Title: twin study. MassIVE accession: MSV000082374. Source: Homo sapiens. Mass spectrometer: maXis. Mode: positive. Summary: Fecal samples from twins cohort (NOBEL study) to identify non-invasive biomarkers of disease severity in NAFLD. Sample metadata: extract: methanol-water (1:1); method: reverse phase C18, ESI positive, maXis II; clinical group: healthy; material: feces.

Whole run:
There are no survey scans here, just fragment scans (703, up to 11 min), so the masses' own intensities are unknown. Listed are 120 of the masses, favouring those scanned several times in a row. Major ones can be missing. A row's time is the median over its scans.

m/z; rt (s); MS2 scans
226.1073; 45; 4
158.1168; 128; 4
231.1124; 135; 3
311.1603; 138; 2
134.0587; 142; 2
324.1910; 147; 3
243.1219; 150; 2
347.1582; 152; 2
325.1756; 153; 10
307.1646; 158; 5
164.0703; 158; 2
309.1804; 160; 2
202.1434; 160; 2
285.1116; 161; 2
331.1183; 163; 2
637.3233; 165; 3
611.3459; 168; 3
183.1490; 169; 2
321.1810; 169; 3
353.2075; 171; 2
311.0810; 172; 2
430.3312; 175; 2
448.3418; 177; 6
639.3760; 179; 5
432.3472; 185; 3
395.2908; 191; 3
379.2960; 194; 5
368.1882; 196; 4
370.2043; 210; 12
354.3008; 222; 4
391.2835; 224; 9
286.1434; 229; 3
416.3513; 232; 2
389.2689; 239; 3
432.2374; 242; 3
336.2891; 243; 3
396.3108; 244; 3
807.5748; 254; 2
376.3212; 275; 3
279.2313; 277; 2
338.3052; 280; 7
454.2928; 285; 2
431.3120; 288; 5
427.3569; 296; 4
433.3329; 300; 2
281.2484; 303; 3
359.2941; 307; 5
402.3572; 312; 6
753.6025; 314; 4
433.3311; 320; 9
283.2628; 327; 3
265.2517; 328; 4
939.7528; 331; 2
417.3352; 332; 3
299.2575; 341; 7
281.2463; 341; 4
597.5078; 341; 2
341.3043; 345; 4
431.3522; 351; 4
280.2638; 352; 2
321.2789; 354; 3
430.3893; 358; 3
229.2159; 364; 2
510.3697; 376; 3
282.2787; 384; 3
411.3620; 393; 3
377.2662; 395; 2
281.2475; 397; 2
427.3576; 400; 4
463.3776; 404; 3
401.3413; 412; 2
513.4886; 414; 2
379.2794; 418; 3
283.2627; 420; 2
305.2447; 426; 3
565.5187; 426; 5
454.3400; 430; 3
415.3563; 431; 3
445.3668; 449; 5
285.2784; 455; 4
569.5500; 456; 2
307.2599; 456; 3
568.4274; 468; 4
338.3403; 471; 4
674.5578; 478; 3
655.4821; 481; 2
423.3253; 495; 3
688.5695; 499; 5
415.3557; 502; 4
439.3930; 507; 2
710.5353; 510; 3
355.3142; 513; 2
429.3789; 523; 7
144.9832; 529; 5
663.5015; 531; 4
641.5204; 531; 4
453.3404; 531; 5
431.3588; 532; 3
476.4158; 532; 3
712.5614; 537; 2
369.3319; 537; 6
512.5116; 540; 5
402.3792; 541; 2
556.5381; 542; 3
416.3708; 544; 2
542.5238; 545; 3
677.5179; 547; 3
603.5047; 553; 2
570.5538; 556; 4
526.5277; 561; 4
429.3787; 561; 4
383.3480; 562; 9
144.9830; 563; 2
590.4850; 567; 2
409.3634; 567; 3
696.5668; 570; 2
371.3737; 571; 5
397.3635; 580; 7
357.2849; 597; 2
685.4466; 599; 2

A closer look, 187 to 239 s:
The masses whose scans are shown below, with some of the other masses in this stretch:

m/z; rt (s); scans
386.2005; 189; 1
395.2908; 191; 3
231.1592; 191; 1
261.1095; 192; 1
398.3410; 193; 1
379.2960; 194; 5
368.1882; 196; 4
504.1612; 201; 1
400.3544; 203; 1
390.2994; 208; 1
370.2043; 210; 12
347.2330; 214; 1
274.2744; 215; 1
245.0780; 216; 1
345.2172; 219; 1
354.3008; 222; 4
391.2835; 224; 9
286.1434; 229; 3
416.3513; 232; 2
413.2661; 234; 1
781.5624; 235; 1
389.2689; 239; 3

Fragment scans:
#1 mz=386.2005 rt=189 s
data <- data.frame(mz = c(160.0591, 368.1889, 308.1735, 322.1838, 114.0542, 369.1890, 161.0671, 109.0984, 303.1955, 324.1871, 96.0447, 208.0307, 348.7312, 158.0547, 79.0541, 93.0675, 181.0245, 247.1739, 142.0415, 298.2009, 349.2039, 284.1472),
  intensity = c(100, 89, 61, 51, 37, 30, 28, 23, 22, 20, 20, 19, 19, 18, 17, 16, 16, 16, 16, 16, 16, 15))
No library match. No confident formula. Precursor loses H2O to 368.1889, CH2O2 + H2O to 322.1838. By mass alone: 114.0542 C5H8NO2+, 96.0447 C5H6NO+, 79.0541 C6H7+.

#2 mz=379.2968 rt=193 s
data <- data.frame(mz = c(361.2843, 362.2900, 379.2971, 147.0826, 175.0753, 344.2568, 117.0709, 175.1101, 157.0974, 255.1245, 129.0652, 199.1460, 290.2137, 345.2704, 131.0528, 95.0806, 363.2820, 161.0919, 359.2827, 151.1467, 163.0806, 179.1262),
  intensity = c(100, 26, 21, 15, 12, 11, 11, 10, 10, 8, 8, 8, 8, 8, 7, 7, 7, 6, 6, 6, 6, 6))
Tentative composition C22H39N2O3+. A better scan would help confirm this.
Fragment ions: 379.2971 precursor; 361.2843 C22H37N2O2+ (H2O lost); 344.2568 C22H34NO2+ (H2O + NH3 lost); 175.1101 C12H15O+; 175.0753 C11H11O2+; 161.0919 C6H13N2O3+; 157.0974 C7H13N2O2+; 151.1467 C11H19+; 129.0652 C5H9N2O2+

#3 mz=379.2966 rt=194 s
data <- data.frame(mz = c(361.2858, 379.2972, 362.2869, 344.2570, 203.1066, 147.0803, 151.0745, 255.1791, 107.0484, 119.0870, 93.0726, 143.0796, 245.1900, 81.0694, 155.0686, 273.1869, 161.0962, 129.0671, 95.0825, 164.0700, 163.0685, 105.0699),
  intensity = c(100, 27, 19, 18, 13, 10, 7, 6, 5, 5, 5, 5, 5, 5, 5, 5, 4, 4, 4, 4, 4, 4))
Tentative composition C22H39N2O3+. A better scan would help confirm this.
Fragment ions: 379.2972 precursor; 361.2858 C22H37N2O2+ (H2O lost); 344.2570 C22H34NO2+ (H2O + NH3 lost); 245.1900 C17H25O+; 203.1066 C13H15O2+; 164.0700 C9H10NO2+; 161.0962 C11H13O+; 151.0745 C9H11O2+; 147.0803 C10H11O+; 107.0484 C7H7O+; 81.0694 C6H9+

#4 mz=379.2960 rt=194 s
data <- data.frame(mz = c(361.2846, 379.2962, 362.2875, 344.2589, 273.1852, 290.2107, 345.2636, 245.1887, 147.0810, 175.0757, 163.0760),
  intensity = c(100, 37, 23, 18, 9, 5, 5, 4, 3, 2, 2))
Likely formula C22H38N2O3 ([M+H]+, ion C22H39N2O3+).
Fragment ions: 379.2962 precursor; 361.2846 C22H37N2O2+ (H2O lost); 344.2589 C22H34NO2+ (H2O + NH3 lost); 290.2107 C18H28NO2+ (C4H11NO lost); 245.1887 C17H25O+

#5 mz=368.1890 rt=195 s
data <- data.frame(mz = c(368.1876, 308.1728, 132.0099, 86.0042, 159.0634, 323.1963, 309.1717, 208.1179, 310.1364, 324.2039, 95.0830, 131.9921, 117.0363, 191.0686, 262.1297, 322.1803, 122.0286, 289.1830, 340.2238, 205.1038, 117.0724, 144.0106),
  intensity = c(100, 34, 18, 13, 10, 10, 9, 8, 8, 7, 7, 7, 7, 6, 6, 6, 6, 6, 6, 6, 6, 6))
Tentative composition C19H30NO4S+. A better scan would help confirm this.

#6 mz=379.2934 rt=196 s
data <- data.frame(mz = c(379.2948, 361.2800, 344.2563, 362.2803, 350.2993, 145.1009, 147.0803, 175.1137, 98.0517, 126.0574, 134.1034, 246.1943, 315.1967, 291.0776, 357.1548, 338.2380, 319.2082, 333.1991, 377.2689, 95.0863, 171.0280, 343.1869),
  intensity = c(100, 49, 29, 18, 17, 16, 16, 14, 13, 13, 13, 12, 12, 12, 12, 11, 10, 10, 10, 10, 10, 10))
Tentative composition C22H39N2O3+. A better scan would help confirm this.

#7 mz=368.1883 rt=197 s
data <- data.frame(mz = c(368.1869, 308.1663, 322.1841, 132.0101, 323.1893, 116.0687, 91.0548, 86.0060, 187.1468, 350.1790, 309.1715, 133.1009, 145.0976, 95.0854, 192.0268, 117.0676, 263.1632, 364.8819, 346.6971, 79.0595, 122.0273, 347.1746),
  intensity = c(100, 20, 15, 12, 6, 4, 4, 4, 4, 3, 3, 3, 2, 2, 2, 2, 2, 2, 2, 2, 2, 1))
Tentative composition C19H30NO4S+.
Fragment ions: 368.1869 precursor; 350.1790 C19H28NO3S+ (H2O lost); 322.1841 C18H28NO2S+ (CH2O2 lost); 308.1663 C17H26NO2S+ (C2H4O2 lost); 263.1632 C16H23O3+; 187.1468 C14H19+; 133.1009 C10H13+; 132.0101 C4H6NO2S+; 122.0273 C3H8NO2S+; 95.0854 C7H11+; 91.0548 C7H7+; 86.0060 C3H4NS+

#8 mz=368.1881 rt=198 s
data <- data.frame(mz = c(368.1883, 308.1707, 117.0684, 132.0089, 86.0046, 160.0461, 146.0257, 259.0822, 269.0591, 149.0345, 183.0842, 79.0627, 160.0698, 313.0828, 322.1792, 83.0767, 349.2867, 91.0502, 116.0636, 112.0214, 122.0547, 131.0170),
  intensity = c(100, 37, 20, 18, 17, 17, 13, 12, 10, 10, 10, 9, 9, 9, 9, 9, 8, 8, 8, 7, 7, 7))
Tentative composition C19H30NO4S+. A better scan would help confirm this.

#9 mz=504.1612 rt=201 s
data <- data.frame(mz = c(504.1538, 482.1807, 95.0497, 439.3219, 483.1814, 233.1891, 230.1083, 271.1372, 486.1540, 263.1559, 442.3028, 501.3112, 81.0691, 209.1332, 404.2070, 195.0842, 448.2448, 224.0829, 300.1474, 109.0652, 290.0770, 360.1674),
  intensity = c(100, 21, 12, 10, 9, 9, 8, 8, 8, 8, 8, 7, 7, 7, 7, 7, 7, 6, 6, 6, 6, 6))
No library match. No confident formula. By mass alone: 109.0652 C7H9O+, 95.0497 C6H7O+, 81.0691 C6H9+.

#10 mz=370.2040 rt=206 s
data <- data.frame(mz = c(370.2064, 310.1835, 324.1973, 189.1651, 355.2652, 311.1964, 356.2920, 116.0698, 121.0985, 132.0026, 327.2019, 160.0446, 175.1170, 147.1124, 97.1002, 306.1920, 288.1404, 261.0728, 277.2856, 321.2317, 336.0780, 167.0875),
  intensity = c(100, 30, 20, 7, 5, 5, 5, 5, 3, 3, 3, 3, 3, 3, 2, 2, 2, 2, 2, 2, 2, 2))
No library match. No confident formula. Precursor loses CH2O2 to 324.1973, C2H4O2 to 310.1835. By mass alone: 116.0698 C5H10NO2+, 97.1002 C7H13+.

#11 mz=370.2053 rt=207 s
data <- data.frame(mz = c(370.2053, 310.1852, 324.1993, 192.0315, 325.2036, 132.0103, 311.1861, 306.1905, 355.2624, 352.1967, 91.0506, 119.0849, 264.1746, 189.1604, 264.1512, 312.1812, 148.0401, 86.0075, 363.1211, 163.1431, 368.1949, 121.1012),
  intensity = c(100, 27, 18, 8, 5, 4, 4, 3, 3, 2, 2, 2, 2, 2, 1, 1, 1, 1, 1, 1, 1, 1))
Tentative composition C19H32NO4S+. A better scan would help confirm this.

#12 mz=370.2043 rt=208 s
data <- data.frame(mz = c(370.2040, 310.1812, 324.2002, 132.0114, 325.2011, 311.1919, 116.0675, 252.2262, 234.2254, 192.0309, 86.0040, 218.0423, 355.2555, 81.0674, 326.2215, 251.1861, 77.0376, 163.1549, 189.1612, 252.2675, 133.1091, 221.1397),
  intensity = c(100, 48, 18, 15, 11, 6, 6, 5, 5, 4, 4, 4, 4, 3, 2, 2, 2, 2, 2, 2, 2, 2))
Tentative composition C19H32NO4S+. A better scan would help confirm this.
Fragment ions: 370.2040 precursor; 311.1919 C17H29NO2S+•; 310.1812 C17H28NO2S+ (C2H4O2 lost); 192.0309 C6H10NO4S+; 132.0114 C4H6NO2S+; 77.0376 C6H5+

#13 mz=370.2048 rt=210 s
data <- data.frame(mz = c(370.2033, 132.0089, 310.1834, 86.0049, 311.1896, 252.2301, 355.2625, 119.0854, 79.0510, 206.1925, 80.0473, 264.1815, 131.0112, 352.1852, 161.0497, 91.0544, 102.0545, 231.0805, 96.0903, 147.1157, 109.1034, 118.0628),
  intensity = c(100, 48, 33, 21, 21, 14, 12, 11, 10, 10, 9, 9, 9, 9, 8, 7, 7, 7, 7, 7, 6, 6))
Tentative composition C19H32NO4S+.

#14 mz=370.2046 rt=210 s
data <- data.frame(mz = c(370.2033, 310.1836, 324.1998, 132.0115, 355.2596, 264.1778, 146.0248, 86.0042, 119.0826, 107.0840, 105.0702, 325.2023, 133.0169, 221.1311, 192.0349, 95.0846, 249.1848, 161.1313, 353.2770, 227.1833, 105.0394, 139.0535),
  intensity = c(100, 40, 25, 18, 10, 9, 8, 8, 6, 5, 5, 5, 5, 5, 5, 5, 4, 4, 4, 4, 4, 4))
Tentative composition C19H32NO4S+.
Fragment ions: 370.2033 precursor; 324.1998 C18H30NO2S+ (CH2O2 lost); 310.1836 C17H28NO2S+ (C2H4O2 lost); 264.1778 C16H26NS+; 249.1848 C16H25O2+; 227.1833 C14H27S+; 221.1311 C17H17+; 161.1313 C12H17+; 139.0535 C11H7+; 132.0115 C4H6NO2S+; 105.0702 C8H9+; 95.0846 C7H11+

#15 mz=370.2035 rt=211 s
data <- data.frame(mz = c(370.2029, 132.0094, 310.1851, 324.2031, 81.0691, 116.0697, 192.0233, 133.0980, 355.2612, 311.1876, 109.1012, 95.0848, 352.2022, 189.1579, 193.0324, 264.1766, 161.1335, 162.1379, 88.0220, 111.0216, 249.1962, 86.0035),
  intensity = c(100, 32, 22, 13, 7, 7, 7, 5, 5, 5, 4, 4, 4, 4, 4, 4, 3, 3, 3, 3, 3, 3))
Tentative composition C19H32NO4S+. A better scan would help confirm this.

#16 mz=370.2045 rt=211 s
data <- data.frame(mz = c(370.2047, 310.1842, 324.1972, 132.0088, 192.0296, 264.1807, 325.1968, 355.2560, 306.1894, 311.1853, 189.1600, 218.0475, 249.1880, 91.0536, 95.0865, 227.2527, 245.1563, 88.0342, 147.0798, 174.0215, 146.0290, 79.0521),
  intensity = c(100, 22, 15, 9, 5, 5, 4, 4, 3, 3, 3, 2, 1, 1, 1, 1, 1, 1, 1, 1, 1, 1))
Tentative composition C19H32NO4S+.
Fragment ions: 370.2047 precursor; 324.1972 C18H30NO2S+ (CH2O2 lost); 310.1842 C17H28NO2S+ (C2H4O2 lost); 306.1894 C18H28NOS+ (CH2O2 + H2O lost); 249.1880 C13H29O2S+; 245.1563 C13H25O2S+; 218.0475 C8H12NO4S+; 174.0215 C6H8NO3S+; 147.0798 C10H11O+; 91.0536 C7H7+

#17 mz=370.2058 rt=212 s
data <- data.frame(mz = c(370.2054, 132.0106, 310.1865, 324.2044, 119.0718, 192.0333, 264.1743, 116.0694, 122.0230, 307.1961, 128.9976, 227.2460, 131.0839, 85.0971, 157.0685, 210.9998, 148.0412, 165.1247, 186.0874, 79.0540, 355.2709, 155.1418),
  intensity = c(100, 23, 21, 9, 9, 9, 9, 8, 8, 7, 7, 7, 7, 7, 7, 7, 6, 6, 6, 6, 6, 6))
Tentative composition C19H32NO4S+. A better scan would help confirm this.

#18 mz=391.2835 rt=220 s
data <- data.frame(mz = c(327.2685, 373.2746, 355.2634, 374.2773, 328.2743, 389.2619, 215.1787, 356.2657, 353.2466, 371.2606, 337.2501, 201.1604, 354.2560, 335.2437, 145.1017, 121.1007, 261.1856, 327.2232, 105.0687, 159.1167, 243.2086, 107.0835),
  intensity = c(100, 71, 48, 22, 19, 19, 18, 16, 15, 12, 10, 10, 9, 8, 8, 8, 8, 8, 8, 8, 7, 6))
The ion is C24H39O4+.
Fragment ions: 373.2746 C24H37O3+ (H2O lost); 355.2634 C24H35O2+ (2 H2O lost); 337.2501 C24H33O+ (3 H2O lost); 327.2685 C23H35O+ (CH2O2 + H2O lost); 261.1856 C17H25O2+; 243.2086 C18H27+; 215.1787 C16H23+; 159.1167 C12H15+; 145.1017 C11H13+; 121.1007 C9H13+; 105.0687 C8H9+

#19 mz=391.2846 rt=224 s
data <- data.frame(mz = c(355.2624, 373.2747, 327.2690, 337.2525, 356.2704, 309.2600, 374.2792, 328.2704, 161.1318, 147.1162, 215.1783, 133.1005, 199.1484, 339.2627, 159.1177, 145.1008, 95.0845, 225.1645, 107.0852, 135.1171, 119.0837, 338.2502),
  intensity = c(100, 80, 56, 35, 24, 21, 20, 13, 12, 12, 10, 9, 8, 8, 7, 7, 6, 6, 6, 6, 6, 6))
Formula C24H38O4, ion [M+H]+. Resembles 12-Ketolithocholic acid (CC(CCC(=O)O)C1CCC2C3CCC4CC(O)CCC4(C)C3CC(=O)C12C) but not peak for peak; possibly an isomer.
Fragment ions: 373.2747 C24H37O3+ (H2O lost); 356.2704 C24H36O2+•; 355.2624 C24H35O2+ (2 H2O lost); 337.2525 C24H33O+ (3 H2O lost); 327.2690 C23H35O+ (CH2O2 + H2O lost); 215.1783 C16H23+; 199.1484 C15H19+; 161.1318 C12H17+; 147.1162 C11H15+; 145.1008 C11H13+; 135.1171 C10H15+; 133.1005 C10H13+; 107.0852 C8H11+; 95.0845 C7H11+

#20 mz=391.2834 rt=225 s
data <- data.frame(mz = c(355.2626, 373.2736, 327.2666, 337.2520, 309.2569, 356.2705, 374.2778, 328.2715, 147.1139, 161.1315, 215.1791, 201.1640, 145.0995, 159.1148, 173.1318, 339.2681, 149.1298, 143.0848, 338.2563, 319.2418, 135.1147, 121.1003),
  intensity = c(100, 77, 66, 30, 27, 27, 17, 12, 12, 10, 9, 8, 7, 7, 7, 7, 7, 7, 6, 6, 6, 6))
Tentative: 12-Ketolithocholic acid (C24H38O4, [M+H]+), CC(CCC(=O)O)C1CCC2C3CCC4CC(O)CCC4(C)C3CC(=O)C12C, or a close isomer.
Fragment ions: 373.2736 C24H37O3+ (H2O lost); 356.2705 C24H36O2+•; 355.2626 C24H35O2+ (2 H2O lost); 337.2520 C24H33O+ (3 H2O lost); 327.2666 C23H35O+ (CH2O2 + H2O lost); 319.2418 C24H31+; 309.2569 C23H33+; 215.1791 C16H23+; 201.1640 C15H21+; 173.1318 C13H17+; 161.1315 C12H17+; 121.1003 C9H13+

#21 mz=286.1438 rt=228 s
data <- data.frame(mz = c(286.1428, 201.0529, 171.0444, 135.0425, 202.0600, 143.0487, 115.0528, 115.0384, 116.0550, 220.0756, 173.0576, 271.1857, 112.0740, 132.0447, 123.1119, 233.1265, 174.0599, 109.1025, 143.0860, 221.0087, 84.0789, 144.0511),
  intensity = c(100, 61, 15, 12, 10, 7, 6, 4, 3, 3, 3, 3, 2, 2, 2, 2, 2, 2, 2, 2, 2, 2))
[M+H]+ of C17H19NO3. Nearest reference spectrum Piperine, O=C(C=CC=Cc1ccc2c(c1)OCO2)N1CCCCC1; the fit is partial, so an isomer is as likely.
Fragment ions: 286.1428 precursor; 201.0529 C12H9O3+ (C5H11N lost); 171.0444 C11H7O2+; 143.0487 C10H7O+; 135.0425 C8H7O2+; 115.0528 C9H7+

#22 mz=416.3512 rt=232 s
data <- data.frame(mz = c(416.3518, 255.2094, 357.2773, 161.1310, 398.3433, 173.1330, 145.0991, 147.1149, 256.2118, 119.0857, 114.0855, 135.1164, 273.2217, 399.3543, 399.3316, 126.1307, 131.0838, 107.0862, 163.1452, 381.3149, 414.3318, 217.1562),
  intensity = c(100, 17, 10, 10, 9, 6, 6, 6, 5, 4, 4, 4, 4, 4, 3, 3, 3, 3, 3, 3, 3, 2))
The ion is C27H46NO2+. A better scan would help confirm this.

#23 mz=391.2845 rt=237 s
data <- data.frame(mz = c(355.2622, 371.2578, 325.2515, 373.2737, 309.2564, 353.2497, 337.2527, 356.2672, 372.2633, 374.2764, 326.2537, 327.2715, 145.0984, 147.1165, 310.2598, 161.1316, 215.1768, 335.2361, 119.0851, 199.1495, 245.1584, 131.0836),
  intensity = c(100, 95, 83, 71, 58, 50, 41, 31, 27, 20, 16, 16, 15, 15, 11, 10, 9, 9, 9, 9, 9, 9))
The ion is C24H39O4+.
Fragment ions: 373.2737 C24H37O3+ (H2O lost); 355.2622 C24H35O2+ (2 H2O lost); 337.2527 C24H33O+ (3 H2O lost); 325.2515 C23H33O+; 309.2564 C23H33+; 161.1316 C12H17+; 147.1165 C11H15+; 119.0851 C9H11+

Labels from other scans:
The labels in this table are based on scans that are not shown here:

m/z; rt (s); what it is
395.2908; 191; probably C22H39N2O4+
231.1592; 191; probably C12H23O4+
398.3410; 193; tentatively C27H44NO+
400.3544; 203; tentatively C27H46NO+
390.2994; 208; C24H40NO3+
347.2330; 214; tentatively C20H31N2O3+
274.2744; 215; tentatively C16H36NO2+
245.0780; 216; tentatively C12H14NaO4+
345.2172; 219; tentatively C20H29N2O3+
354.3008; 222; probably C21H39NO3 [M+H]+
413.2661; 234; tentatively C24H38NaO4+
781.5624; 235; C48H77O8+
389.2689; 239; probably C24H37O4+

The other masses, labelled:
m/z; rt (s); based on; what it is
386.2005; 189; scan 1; unknown
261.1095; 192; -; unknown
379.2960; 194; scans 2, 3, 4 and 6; probably C22H38N2O3 [M+H]+
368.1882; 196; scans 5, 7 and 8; tentatively C19H30NO4S+
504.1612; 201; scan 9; unknown
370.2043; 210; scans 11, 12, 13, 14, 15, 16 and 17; tentatively C19H32NO4S+
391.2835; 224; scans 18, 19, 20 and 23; tentatively 12-Ketolithocholic acid or an isomer, C24H38O4 [M+H]+
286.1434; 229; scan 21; tentatively Piperine or an isomer, C17H19NO3 [M+H]+
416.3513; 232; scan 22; probably C27H46NO2+